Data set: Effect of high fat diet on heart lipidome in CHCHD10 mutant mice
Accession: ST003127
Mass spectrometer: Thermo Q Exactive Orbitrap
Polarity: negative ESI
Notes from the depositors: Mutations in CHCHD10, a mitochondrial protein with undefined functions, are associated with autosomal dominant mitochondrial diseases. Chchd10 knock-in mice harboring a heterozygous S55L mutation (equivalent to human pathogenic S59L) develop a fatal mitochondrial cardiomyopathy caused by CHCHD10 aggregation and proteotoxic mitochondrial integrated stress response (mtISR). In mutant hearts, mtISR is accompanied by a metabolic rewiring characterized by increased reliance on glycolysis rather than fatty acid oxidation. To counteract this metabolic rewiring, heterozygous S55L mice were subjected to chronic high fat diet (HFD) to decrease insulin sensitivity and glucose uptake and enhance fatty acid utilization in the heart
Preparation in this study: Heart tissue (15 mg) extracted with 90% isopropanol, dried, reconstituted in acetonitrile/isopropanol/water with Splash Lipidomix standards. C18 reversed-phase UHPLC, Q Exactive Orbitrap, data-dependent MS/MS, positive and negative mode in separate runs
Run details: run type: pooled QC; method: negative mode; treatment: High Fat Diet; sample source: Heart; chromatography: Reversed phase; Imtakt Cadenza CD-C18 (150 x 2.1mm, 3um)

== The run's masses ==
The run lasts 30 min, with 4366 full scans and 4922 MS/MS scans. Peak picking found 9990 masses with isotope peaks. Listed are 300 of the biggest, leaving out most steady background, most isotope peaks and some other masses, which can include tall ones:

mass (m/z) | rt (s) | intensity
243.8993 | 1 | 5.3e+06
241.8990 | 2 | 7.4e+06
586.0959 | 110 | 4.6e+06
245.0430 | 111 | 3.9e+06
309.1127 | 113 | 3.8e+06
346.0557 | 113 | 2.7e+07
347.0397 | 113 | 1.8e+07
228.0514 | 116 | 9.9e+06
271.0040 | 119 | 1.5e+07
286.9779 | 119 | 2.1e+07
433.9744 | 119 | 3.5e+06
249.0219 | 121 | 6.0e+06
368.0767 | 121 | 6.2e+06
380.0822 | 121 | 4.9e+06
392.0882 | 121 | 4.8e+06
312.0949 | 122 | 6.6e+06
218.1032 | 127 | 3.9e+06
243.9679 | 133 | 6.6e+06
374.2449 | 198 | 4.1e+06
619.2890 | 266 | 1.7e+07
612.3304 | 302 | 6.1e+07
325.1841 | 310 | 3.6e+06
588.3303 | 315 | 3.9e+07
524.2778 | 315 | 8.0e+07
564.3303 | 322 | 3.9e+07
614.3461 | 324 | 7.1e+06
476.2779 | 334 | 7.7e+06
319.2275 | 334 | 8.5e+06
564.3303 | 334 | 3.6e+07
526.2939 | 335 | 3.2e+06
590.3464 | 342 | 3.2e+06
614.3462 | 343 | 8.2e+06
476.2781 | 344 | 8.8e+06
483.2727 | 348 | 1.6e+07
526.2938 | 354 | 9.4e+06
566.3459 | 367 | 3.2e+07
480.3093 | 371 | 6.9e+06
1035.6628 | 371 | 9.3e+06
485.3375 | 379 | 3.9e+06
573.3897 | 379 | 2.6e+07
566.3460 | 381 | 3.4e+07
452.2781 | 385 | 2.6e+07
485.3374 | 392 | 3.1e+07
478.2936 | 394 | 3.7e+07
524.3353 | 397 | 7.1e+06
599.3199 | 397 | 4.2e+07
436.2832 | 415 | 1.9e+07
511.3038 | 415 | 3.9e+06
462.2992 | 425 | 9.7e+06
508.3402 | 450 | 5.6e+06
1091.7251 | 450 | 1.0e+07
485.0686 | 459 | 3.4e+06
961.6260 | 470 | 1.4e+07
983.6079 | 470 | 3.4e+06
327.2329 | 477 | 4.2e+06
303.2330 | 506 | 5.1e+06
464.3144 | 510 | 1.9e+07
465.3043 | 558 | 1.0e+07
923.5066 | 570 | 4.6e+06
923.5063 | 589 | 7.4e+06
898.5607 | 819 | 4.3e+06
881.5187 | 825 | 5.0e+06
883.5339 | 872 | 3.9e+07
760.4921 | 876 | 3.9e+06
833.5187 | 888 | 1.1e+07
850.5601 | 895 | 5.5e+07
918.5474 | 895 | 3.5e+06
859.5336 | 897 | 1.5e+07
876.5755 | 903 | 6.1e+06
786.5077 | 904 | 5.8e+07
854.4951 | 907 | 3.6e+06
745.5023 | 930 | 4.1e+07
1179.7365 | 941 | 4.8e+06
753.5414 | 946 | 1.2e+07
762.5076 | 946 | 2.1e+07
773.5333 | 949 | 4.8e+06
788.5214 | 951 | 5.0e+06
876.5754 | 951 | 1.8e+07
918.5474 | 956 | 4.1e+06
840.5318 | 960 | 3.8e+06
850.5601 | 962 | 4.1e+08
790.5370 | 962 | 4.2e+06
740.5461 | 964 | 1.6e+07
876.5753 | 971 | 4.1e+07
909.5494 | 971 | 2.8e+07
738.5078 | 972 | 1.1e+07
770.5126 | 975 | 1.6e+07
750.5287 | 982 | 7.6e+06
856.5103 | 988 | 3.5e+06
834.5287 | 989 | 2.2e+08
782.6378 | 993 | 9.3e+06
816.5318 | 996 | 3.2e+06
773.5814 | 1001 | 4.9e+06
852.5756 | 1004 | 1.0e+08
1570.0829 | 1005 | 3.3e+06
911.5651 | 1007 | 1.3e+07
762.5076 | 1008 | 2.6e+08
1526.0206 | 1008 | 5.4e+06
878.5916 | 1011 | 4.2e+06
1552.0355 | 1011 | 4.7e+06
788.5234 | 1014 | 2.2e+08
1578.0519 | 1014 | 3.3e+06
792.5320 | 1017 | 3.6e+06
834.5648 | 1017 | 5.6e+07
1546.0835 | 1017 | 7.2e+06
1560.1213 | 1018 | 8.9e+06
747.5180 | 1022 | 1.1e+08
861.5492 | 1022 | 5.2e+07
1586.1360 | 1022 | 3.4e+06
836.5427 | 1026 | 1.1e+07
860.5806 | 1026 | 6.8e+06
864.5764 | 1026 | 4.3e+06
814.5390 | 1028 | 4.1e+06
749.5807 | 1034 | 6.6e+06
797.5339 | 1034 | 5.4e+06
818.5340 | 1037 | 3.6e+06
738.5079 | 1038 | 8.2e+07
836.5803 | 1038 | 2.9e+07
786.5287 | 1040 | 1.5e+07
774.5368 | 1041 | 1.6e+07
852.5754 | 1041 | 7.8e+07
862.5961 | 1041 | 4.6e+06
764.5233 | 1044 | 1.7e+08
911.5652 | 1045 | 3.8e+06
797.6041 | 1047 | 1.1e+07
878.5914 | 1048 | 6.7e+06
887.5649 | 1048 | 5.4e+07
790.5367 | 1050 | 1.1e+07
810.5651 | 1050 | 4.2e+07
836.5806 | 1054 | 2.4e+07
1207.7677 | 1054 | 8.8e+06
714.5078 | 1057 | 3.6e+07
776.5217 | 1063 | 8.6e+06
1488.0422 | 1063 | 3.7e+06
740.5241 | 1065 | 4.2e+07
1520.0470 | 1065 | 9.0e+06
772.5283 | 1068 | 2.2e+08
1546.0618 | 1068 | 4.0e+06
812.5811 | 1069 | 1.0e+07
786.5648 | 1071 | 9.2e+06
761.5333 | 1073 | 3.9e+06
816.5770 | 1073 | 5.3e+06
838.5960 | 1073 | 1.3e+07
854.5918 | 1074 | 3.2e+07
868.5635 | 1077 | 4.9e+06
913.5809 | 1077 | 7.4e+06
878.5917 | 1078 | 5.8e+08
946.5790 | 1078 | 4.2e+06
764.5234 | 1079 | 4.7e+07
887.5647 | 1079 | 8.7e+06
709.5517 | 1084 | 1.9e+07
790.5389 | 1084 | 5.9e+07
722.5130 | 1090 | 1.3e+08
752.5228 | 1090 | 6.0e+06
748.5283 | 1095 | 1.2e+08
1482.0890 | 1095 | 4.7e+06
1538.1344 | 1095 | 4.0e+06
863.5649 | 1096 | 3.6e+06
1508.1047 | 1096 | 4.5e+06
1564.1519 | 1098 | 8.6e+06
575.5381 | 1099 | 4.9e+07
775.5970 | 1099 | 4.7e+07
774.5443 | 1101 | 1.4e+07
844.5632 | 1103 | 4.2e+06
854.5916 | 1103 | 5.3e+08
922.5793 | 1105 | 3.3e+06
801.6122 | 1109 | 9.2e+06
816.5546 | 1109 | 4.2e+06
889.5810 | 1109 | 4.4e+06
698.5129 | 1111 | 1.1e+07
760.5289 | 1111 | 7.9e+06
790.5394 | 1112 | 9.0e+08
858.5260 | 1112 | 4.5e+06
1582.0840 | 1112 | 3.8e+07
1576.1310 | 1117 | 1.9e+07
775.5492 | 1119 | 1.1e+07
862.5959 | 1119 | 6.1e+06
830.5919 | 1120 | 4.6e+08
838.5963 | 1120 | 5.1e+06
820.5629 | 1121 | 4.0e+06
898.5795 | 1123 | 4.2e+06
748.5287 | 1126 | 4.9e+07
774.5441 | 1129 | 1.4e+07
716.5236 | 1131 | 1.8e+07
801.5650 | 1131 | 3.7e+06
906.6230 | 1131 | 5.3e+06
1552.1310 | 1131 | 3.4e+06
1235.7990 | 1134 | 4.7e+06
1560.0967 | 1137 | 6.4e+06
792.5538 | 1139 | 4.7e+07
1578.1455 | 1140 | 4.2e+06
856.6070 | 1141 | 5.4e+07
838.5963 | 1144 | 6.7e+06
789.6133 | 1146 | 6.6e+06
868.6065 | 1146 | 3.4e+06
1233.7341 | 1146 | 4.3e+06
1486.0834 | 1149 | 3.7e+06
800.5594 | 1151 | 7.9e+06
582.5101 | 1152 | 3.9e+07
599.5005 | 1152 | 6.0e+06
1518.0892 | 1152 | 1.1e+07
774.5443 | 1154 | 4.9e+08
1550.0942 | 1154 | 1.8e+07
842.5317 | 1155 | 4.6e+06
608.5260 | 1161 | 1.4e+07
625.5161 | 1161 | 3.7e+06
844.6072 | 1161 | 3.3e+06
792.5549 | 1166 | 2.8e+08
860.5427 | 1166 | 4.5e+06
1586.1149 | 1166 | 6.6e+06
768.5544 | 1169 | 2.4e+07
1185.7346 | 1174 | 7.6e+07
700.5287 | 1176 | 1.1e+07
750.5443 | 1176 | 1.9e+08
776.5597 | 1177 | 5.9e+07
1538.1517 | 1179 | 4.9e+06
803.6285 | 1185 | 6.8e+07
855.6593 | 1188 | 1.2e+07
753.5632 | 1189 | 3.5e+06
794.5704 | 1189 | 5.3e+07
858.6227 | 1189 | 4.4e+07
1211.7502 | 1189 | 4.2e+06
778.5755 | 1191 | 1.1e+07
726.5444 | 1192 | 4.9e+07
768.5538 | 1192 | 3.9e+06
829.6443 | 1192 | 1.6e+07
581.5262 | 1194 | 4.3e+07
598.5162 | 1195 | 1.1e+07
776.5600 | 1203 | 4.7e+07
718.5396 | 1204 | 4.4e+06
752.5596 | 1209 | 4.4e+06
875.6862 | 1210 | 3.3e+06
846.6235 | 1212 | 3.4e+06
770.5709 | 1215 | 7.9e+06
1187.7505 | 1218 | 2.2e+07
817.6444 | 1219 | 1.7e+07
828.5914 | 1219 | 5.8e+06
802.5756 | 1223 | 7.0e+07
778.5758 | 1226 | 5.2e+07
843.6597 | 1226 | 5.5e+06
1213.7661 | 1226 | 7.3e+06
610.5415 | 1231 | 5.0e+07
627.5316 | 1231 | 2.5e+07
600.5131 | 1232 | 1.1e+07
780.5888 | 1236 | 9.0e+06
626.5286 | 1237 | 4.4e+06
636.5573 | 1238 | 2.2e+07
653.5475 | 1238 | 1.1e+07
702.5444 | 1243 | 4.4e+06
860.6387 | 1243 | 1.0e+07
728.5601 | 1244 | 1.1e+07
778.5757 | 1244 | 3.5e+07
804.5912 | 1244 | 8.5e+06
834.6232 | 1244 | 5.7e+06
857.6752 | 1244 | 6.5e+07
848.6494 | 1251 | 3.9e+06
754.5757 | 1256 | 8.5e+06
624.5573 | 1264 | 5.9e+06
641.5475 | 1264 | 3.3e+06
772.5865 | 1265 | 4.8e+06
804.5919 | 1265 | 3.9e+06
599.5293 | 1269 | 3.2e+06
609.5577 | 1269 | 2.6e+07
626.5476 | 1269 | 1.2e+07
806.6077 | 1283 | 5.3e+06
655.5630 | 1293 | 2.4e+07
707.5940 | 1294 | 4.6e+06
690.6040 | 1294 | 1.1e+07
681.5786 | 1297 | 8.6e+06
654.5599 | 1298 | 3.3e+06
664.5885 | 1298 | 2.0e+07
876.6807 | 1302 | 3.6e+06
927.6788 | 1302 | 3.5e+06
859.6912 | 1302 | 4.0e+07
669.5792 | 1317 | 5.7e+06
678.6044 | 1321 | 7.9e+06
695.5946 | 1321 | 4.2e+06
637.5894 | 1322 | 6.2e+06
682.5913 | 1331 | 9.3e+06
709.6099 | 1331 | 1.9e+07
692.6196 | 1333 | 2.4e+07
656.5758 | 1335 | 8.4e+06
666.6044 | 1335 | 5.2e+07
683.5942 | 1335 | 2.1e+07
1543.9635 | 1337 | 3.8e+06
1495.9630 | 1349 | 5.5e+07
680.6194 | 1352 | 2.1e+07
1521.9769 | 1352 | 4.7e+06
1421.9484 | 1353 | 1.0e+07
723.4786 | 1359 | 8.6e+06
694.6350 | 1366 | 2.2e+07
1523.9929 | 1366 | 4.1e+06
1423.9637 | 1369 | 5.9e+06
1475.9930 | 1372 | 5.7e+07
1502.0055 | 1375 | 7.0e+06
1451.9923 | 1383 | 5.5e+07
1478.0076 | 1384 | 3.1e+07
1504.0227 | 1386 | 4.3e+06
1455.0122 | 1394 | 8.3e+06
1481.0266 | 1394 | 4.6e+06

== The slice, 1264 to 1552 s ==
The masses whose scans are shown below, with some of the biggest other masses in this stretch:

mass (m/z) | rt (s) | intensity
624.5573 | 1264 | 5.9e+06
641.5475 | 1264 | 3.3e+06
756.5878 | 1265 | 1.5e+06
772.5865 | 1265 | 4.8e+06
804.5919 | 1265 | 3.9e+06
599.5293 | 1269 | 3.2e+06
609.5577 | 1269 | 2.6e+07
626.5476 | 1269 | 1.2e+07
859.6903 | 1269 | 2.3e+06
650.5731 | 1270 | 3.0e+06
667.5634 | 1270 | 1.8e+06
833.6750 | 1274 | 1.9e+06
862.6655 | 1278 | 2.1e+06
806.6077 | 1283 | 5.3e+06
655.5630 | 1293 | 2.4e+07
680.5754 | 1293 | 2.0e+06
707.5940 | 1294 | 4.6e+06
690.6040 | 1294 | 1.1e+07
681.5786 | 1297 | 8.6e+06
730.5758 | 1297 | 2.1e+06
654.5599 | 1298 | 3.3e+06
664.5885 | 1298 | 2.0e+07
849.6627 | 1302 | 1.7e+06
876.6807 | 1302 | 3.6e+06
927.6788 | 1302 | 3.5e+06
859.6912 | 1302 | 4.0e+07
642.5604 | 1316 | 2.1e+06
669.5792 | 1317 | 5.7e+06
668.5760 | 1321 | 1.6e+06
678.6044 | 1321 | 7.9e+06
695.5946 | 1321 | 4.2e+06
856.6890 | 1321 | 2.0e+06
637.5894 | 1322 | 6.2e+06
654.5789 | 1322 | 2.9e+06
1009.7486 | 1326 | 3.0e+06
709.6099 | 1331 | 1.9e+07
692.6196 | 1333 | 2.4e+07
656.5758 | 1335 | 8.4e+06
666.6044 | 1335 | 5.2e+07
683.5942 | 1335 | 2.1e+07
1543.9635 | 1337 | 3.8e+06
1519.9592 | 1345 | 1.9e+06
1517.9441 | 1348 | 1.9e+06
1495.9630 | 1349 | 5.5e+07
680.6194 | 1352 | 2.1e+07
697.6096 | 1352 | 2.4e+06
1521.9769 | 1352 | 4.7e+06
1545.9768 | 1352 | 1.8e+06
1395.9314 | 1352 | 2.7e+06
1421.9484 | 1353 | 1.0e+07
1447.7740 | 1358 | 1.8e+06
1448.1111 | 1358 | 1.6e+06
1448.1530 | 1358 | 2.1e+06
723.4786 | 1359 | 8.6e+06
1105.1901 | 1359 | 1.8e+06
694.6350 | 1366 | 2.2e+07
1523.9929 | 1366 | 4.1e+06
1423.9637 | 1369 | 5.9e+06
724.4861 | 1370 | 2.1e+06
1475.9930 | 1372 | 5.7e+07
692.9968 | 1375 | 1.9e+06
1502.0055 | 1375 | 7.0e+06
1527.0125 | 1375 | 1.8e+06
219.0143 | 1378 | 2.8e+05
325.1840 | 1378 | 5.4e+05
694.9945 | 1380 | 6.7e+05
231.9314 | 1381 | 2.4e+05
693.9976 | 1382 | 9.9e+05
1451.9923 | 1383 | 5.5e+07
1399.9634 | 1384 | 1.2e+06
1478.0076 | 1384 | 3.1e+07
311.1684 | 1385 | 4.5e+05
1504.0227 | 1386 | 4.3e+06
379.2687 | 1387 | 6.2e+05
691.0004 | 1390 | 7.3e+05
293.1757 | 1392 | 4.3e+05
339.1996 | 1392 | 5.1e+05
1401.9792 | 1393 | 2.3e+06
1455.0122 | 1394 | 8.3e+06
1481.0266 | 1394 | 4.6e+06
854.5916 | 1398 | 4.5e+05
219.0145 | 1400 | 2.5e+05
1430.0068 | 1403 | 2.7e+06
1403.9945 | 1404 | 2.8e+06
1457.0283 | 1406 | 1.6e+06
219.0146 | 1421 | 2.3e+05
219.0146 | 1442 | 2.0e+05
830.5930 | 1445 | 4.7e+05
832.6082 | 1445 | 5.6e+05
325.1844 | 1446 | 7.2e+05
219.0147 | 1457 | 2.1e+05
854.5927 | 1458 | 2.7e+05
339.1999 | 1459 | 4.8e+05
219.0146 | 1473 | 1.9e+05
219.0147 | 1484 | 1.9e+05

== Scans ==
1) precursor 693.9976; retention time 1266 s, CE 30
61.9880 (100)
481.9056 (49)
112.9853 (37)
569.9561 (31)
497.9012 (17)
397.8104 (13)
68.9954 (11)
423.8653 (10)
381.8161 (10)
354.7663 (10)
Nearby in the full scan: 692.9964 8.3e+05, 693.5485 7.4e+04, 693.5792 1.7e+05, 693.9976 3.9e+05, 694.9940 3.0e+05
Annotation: Likely inorganic or metal-containing ion.

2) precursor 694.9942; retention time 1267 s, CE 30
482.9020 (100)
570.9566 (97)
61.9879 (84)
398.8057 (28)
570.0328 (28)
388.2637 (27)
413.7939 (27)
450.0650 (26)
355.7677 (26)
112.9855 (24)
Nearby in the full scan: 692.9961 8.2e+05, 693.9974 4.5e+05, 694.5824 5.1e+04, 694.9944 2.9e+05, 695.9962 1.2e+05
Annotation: Likely inorganic or metal-containing ion.

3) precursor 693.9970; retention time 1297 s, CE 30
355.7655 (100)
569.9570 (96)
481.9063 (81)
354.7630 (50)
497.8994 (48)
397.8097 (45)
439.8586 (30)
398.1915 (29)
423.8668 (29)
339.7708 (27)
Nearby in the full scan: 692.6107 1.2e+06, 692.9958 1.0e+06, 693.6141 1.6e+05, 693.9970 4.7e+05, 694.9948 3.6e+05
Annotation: Likely inorganic or metal-containing ion.

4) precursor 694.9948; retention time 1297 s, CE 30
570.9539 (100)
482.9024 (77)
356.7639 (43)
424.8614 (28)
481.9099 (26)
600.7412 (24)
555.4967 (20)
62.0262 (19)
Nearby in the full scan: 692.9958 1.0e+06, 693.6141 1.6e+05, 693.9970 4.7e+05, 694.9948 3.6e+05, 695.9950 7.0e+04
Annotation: Likely inorganic or metal-containing ion.

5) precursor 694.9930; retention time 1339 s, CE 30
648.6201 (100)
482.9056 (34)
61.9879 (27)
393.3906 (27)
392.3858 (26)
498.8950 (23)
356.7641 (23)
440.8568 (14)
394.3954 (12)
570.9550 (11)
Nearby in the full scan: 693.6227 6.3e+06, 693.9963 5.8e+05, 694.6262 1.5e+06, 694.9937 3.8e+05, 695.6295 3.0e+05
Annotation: Likely inorganic or metal-containing ion. The spectrum may be mixed.

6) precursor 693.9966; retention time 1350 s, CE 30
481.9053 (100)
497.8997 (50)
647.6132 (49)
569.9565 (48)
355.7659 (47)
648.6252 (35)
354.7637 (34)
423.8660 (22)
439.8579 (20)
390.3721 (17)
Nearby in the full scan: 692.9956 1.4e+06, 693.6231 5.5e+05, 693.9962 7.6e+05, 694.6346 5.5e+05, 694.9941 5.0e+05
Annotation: Likely inorganic or metal-containing ion. The spectrum may be mixed.

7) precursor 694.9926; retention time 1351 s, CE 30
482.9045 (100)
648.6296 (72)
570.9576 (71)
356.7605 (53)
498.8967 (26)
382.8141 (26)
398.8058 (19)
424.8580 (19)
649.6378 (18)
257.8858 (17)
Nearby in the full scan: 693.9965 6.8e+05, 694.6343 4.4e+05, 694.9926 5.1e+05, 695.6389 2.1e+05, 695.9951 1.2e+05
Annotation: Likely inorganic or metal-containing ion. The spectrum may be mixed.

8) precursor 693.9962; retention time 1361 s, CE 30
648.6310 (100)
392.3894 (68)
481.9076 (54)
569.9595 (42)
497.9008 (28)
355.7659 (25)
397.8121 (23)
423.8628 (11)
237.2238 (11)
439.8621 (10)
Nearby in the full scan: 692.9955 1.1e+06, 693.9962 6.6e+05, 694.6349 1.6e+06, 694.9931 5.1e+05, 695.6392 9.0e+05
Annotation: Likely inorganic or metal-containing ion. The spectrum may be mixed.

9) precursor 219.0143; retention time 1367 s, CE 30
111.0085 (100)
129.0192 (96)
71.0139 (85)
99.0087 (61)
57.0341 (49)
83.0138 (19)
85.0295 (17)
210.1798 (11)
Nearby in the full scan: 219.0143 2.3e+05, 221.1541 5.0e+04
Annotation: Ion formula C7H7O8-; adduct and structure open.

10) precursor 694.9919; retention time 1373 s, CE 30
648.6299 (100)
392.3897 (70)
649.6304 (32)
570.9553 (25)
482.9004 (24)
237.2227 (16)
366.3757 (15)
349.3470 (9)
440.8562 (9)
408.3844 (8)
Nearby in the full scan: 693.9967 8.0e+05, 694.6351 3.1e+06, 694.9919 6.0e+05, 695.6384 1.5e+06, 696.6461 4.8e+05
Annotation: Likely inorganic or metal-containing ion. This scan alone may not settle the call. The spectrum may be mixed.

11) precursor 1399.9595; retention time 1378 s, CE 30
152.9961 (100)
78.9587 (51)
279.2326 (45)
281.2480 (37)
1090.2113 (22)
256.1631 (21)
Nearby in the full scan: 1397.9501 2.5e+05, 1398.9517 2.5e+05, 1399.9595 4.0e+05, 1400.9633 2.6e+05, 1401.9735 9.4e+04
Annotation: Assigned product ions: 279.2326 C18H31O2-, 152.9961 C3H6O5P-, 78.9587 O3P-. Ion formula probably C77H141O17P2-.

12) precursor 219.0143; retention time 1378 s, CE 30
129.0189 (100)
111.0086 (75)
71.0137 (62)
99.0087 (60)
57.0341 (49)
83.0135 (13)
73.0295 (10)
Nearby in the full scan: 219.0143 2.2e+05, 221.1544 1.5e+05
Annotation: Ion formula C7H7O8-; adduct and structure open.

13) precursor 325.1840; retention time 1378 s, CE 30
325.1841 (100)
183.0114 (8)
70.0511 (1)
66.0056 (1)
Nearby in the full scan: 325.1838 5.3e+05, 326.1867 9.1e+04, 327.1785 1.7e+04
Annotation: Ion formula probably C18H29O3S-.

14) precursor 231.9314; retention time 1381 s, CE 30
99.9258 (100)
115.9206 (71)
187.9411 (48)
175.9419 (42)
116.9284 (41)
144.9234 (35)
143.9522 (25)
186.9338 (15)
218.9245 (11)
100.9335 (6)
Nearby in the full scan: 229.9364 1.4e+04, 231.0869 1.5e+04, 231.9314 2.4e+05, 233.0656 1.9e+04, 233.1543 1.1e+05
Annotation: Likely inorganic or metal-containing ion.

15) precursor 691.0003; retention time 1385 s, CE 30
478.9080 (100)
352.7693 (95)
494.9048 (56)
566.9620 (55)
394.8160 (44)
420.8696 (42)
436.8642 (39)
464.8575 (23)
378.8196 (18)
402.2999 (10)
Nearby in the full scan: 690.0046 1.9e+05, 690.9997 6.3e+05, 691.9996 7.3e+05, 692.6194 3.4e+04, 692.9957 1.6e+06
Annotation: Likely inorganic or metal-containing ion.

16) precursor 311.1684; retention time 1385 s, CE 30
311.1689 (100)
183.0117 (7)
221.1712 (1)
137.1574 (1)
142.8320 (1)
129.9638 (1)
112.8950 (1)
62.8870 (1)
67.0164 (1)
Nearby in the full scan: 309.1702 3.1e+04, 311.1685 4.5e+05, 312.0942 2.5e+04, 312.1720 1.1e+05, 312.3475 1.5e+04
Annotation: [M-H]- of C17H28O3S; a weak lead is C11-LAS, CCCCCCC(CCCC)c1ccc(S(=O)(=O)O)cc1 or something close to it. This scan alone may not settle the call.
Chance of each structure for C17H28O3S [M-H]-:
- C11-LAS, CCCCCCC(CCCC)c1ccc(S(=O)(=O)O)cc1 (0.15)
- 4-undecan-3-ylbenzenesulfonic acid, CCCCCCCCC(CC)c1ccc(S(=O)(=O)O)cc1 (0.08)
- 4-undecylbenzenesulfonic acid, CCCCCCCCCCCc1ccc(S(=O)(=O)O)cc1 (0.03)
- not listed (0.74)

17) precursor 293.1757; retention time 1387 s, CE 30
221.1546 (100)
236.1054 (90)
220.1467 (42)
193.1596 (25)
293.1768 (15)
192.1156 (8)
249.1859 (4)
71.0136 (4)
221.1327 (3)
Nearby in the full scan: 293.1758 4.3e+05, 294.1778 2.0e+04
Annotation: Likely CC(C)(C)C1=CC(O)(CCC(=O)O)C=C(C(C)(C)C)C1=O or a close isomer (C17H26O4, [M-H]-).
Chance of each structure for C17H26O4 [M-H]-:
- CC(C)(C)C1=CC(O)(CCC(=O)O)C=C(C(C)(C)C)C1=O (0.46)
- not listed (0.54)

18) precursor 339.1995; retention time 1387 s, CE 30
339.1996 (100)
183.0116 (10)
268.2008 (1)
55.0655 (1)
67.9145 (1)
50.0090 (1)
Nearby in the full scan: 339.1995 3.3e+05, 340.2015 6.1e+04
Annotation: Formula candidates: C19H31O3S-, score 0.08. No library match.

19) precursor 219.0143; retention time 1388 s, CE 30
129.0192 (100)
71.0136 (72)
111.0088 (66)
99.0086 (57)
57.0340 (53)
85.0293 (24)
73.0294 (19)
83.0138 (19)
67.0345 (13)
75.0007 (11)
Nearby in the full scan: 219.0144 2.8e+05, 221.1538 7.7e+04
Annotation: Ion formula C7H7O8-; adduct and structure open.

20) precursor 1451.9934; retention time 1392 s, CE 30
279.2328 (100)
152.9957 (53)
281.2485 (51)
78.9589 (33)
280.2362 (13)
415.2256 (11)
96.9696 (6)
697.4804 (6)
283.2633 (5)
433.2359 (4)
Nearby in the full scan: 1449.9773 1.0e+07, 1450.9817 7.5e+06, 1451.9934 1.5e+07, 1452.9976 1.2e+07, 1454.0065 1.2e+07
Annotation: Ion formula probably C81H145O17P2-.

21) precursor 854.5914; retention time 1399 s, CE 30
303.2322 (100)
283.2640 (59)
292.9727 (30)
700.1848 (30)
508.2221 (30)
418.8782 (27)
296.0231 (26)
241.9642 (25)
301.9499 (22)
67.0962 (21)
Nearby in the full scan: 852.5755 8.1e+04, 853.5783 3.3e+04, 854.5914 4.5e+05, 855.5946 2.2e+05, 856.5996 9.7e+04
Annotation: Assigned product ions: 303.2322 C20H31O2-, 283.2640 C18H35O2-. Probably PC 38:4, C46H84NO8P, as [M+HCOO]-.

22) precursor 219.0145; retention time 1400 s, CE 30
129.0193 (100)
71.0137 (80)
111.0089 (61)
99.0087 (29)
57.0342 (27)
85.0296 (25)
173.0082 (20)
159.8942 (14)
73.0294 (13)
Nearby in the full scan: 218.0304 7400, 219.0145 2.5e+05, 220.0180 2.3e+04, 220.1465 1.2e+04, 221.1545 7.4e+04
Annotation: Assigned product ions: 129.0193 C5H5O4-, 111.0089 C5H3O3-, 99.0087 C4H3O3-, 71.0137 C3H3O2-. Ion formula C7H7O8-; adduct and structure open.

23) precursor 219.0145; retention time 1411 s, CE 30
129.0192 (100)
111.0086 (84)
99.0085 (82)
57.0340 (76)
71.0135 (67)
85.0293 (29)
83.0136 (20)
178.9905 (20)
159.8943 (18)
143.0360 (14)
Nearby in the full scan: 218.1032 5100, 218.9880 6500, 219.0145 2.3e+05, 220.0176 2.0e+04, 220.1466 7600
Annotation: Ion formula C7H7O8-; adduct and structure open.

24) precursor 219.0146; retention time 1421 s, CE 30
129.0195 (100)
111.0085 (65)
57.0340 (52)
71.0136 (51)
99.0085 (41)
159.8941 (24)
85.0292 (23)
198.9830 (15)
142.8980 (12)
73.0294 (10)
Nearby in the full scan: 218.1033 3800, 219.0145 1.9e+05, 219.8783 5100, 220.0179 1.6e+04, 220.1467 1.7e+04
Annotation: Ion formula C7H7O8-; adduct and structure open.

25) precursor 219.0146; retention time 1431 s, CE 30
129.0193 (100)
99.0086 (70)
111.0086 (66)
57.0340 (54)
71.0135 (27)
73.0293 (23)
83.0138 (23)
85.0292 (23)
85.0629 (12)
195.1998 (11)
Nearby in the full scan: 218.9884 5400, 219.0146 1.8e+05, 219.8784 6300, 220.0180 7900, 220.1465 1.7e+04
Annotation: Ion formula C7H7O8-; adduct and structure open.

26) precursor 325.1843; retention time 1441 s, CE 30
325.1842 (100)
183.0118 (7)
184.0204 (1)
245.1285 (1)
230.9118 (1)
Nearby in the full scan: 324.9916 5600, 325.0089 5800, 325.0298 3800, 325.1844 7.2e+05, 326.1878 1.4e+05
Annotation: Likely formula C18H30O3S ([M-H]-, ion C18H29O3S-). Likely class: Benzene and substituted derivatives.
Chance of each structure for C18H30O3S [M-H]-:
- Dodecylbenzenesulfonic acid, CCCCCCCCCCCCc1ccc(S(=O)(=O)O)cc1 (0.44)
- 4-dodecan-3-ylbenzenesulfonic acid, CCCCCCCCCC(CC)c1ccc(S(=O)(=O)O)cc1 (0.12)
- 2-dodecylbenzenesulfonic acid, CCCCCCCCCCCCc1ccccc1S(=O)(=O)O (0.04)
- 3-dodecylbenzenesulfonic acid, CCCCCCCCCCCCc1cccc(S(=O)(=O)O)c1 (0.03)
- 4-dodecan-2-ylbenzenesulfonic acid, CCCCCCCCCCC(C)c1ccc(S(=O)(=O)O)cc1 (0.03)
- not listed (0.34)

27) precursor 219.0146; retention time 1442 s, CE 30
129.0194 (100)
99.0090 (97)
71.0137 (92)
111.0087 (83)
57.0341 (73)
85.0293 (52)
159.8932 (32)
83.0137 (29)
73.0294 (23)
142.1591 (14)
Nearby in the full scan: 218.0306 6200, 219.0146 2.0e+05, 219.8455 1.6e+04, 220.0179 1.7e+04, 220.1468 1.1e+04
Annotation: Ion formula C7H7O8-; adduct and structure open.

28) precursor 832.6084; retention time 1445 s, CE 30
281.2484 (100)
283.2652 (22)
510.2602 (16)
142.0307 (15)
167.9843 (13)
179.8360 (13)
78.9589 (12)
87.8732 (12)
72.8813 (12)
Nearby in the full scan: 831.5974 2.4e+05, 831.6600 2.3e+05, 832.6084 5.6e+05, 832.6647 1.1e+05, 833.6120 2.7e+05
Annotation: Fragments: 281.2484 C18H33O2-, 78.9589 O3P-. Likely formula C44H86NO8P ([M+HCOO]-, ion C45H87NO10P-). Likely class: Glycerophospholipids.

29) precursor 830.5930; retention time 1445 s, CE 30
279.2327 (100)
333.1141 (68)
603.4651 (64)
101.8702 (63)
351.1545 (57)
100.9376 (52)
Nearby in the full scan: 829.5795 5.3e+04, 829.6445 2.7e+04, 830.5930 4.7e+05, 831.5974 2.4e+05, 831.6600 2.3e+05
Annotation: Ion formula C45H85NO10P-; adduct and structure open. This scan alone may not settle the call.

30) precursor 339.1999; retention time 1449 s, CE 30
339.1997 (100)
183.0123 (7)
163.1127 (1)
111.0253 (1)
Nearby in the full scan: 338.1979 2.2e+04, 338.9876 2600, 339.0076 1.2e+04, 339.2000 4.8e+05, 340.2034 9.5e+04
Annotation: Likely formula C19H32O3S ([M-H]-, ion C19H31O3S-).

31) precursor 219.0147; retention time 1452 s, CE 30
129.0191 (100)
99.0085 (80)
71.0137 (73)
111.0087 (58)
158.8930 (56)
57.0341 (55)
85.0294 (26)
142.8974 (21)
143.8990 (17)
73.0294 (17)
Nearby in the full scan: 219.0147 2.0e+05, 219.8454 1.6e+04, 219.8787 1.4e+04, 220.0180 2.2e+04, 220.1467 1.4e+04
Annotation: Fragments: 129.0191 C5H5O4-, 99.0085 C4H3O3-, 71.0137 C3H3O2-. Ion formula C7H7O8-; adduct and structure open.

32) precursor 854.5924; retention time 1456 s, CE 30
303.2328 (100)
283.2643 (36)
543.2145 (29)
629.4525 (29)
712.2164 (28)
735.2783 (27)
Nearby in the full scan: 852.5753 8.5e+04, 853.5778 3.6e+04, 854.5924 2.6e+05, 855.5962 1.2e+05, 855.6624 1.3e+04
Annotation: Probably PC 38:4, C46H84NO8P, as [M+HCOO]-.

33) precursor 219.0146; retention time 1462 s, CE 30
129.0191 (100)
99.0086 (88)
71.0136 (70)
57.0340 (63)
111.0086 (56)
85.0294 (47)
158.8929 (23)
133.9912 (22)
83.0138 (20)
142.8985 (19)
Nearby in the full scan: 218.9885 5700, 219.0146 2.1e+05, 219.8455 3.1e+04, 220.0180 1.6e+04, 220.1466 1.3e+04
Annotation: Peaks explained: 129.0191 C5H5O4-, 99.0086 C4H3O3-, 71.0136 C3H3O2-, 57.0340 C3H5O-. Ion formula C7H7O8-; adduct and structure open.

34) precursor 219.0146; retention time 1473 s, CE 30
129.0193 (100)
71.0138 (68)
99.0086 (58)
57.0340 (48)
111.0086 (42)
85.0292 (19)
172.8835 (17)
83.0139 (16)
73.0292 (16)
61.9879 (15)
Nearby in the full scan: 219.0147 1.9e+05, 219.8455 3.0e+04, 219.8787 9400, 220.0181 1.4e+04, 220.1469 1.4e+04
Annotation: Assigned ions: 129.0193 C5H5O4-, 99.0086 C4H3O3-, 71.0138 C3H3O2-. Ion formula C7H7O8-; adduct and structure open.

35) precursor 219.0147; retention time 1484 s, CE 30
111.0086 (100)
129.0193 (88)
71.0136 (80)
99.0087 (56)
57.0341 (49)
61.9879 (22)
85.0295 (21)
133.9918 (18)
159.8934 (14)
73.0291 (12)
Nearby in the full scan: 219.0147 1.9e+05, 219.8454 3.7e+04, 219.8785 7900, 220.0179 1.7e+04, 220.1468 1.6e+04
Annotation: Assigned ions: 129.0193 C5H5O4-, 111.0086 C5H3O3-, 99.0087 C4H3O3-, 71.0136 C3H3O2-. Ion formula C7H7O8-; adduct and structure open.

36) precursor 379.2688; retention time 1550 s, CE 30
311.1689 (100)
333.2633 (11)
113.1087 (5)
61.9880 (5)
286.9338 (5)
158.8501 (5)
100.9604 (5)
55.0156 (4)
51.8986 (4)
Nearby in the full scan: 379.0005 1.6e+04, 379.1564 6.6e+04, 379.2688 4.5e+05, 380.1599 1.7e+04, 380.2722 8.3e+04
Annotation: Losses from the precursor: CH2O2 to 333.2633. No confident formula. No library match.

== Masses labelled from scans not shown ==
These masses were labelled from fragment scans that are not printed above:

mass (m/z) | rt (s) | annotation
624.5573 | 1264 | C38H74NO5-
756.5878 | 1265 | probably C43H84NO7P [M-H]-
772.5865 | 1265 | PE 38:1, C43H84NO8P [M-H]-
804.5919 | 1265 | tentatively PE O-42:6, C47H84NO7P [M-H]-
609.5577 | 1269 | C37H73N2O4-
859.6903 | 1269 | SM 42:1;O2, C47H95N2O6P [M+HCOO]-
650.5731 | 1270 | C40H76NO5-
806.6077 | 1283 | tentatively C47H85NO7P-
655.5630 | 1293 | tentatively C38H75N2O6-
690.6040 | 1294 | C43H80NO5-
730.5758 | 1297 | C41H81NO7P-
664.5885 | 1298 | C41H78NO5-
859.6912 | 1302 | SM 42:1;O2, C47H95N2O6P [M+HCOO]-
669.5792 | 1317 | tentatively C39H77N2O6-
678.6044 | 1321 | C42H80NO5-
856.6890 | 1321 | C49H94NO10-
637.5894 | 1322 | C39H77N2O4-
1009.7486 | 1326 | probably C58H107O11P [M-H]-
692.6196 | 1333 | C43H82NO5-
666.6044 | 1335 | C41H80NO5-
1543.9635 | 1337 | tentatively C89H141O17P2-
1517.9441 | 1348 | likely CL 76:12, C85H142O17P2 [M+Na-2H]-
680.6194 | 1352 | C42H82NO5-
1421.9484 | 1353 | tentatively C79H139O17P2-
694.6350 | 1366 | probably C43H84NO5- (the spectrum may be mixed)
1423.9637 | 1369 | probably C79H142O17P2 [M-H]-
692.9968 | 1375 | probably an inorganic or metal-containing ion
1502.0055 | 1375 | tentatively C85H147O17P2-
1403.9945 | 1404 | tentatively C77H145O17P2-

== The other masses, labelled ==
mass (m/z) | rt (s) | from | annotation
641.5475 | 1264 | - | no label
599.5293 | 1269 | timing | probably [M+Cl]- of the molecule that gives 609.5577 (C36H72N2O2)
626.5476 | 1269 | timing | probably [M+NO3]- of the molecule that gives 609.5577 (C36H72N2O2)
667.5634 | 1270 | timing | probably [M+NO3]- of the molecule that gives 650.5731 (C39H75NO3)
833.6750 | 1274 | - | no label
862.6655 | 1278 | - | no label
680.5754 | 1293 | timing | probably [M+Cl]- of the molecule that gives 690.6040 (C42H79NO3)
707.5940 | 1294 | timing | probably [M+NO3]- of the molecule that gives 690.6040 (C42H79NO3)
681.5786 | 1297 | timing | probably [M+NO3]- of the molecule that gives 664.5885 (C40H77NO3)
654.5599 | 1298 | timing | probably [M+Cl]- of the molecule that gives 664.5885 (C40H77NO3)
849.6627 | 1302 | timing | probably [M+Cl]- of the molecule that gives 859.6912 (SM 42:1;O2)
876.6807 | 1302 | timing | probably [M+NO3]- of the molecule that gives 859.6912 (SM 42:1;O2)
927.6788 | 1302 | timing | probably [M+HCOO+HCOONa]- of the molecule that gives 859.6912 (SM 42:1;O2)
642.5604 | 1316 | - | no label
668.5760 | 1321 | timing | probably [M+Cl]- of the molecule that gives 678.6044 (C41H79NO3)
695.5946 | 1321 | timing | probably [M+NO3]- of the molecule that gives 678.6044 (C41H79NO3)
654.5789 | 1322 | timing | probably [M+Na-2H]- of the molecule that gives 678.6044 (C41H79NO3)
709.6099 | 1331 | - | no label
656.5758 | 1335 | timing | probably [M+Cl]- of the molecule that gives 666.6044 (C40H79NO3)
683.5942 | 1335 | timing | probably [M+NO3]- of the molecule that gives 666.6044 (C40H79NO3)
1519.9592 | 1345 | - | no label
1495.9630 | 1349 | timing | probably [M-H]- of the molecule that gives 1517.9441 (likely CL 76:12)
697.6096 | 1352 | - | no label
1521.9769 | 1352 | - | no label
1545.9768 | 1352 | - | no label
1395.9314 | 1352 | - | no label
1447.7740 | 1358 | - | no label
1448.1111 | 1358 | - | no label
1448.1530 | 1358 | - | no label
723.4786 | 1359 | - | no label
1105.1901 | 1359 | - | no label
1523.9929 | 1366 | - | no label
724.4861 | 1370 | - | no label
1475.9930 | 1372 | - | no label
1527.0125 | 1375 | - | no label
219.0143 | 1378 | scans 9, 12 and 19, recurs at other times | C7H7O8- (perhaps background, or a peak's tail)
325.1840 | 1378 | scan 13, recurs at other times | tentatively C18H29O3S- (perhaps background, or a peak's tail)
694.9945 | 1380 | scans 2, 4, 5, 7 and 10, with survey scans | probably an isotope peak of 692.9968
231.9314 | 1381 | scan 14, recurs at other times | probably an inorganic or metal-containing ion (perhaps background, or a peak's tail)
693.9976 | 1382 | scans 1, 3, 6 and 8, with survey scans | probably an isotope peak of 692.9968
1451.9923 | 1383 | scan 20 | tentatively C81H145O17P2-
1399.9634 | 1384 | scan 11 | tentatively C77H141O17P2-
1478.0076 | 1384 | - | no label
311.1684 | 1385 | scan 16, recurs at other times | tentatively C11-LAS or an isomer, C17H28O3S [M-H]-, usually a lab contaminant (perhaps background, or a peak's tail)
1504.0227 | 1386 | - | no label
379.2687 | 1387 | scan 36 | no label
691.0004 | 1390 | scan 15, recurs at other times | probably an inorganic or metal-containing ion (perhaps background, or a peak's tail)
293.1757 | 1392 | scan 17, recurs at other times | likely CC(C)(C)C1=CC(O)(CCC(=O)O)C=C(C(C)(C)C)C1=O or an isomer, C17H26O4 [M-H]-, usually a lab contaminant (perhaps background, or a peak's tail)
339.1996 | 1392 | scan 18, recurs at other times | no label (perhaps background, or a peak's tail)
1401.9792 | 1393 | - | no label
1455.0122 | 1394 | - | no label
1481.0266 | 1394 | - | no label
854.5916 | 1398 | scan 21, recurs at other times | likely PC 38:4, C46H84NO8P [M+HCOO]- (perhaps background, or a peak's tail)
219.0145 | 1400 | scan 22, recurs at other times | C7H7O8- (perhaps background, or a peak's tail)
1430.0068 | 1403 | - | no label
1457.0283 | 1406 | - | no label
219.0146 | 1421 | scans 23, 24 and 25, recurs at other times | C7H7O8- (perhaps background, or a peak's tail)
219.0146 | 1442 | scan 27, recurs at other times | C7H7O8- (perhaps background, or a peak's tail)
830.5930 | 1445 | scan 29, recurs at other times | probably C45H85NO10P- (perhaps background, or a peak's tail)
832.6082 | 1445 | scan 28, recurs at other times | probably C44H86NO8P [M+HCOO]- (perhaps background, or a peak's tail)
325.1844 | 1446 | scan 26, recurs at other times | probably C18H30O3S [M-H]- (perhaps background, or a peak's tail)
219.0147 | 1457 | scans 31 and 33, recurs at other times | C7H7O8- (perhaps background, or a peak's tail)
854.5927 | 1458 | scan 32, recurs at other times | likely PC 38:4, C46H84NO8P [M+HCOO]- (perhaps background, or a peak's tail)
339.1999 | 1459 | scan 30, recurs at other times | probably C19H32O3S [M-H]- (perhaps background, or a peak's tail)
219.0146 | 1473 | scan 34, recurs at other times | C7H7O8- (perhaps background, or a peak's tail)
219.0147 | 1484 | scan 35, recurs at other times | C7H7O8- (perhaps background, or a peak's tail)

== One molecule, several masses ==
- At 1269 s, 3 masses probably come from one molecule, C36H72N2O2: 609.5577 [M+HCOO]-, 599.5293 [M+Cl]- and 626.5476 [M+NO3]-.
- At 1270 s, 2 masses probably come from one molecule, C39H75NO3: 650.5731 [M+HCOO]- and 667.5634 [M+NO3]-.
- At 1294 s, 3 masses probably come from one molecule, C42H79NO3: 690.6040 [M+HCOO]-, 680.5754 [M+Cl]- and 707.5940 [M+NO3]-.
- At 1298 s, 3 masses probably come from one molecule, C40H77NO3: 664.5885 [M+HCOO]-, 654.5599 [M+Cl]- and 681.5786 [M+NO3]-.
- At 1302 s, 4 masses probably come from one molecule, SM 42:1;O2 (C47H95N2O6P): 859.6912 [M+HCOO]-, 849.6627 [M+Cl]-, 876.6807 [M+NO3]- and 927.6788 [M+HCOO+HCOONa]-.
- At 1321 s, 4 masses probably come from one molecule, C41H79NO3: 678.6044 [M+HCOO]-, 668.5760 [M+Cl]-, 695.5946 [M+NO3]- and 654.5789 [M+Na-2H]-.
- At 1335 s, 3 masses probably come from one molecule, C40H79NO3: 666.6044 [M+HCOO]-, 656.5758 [M+Cl]- and 683.5942 [M+NO3]-.
- At 1348 s, 2 masses probably come from one molecule, likely CL 76:12 (C85H142O17P2): 1517.9441 [M+Na-2H]- and 1495.9630 [M-H]-.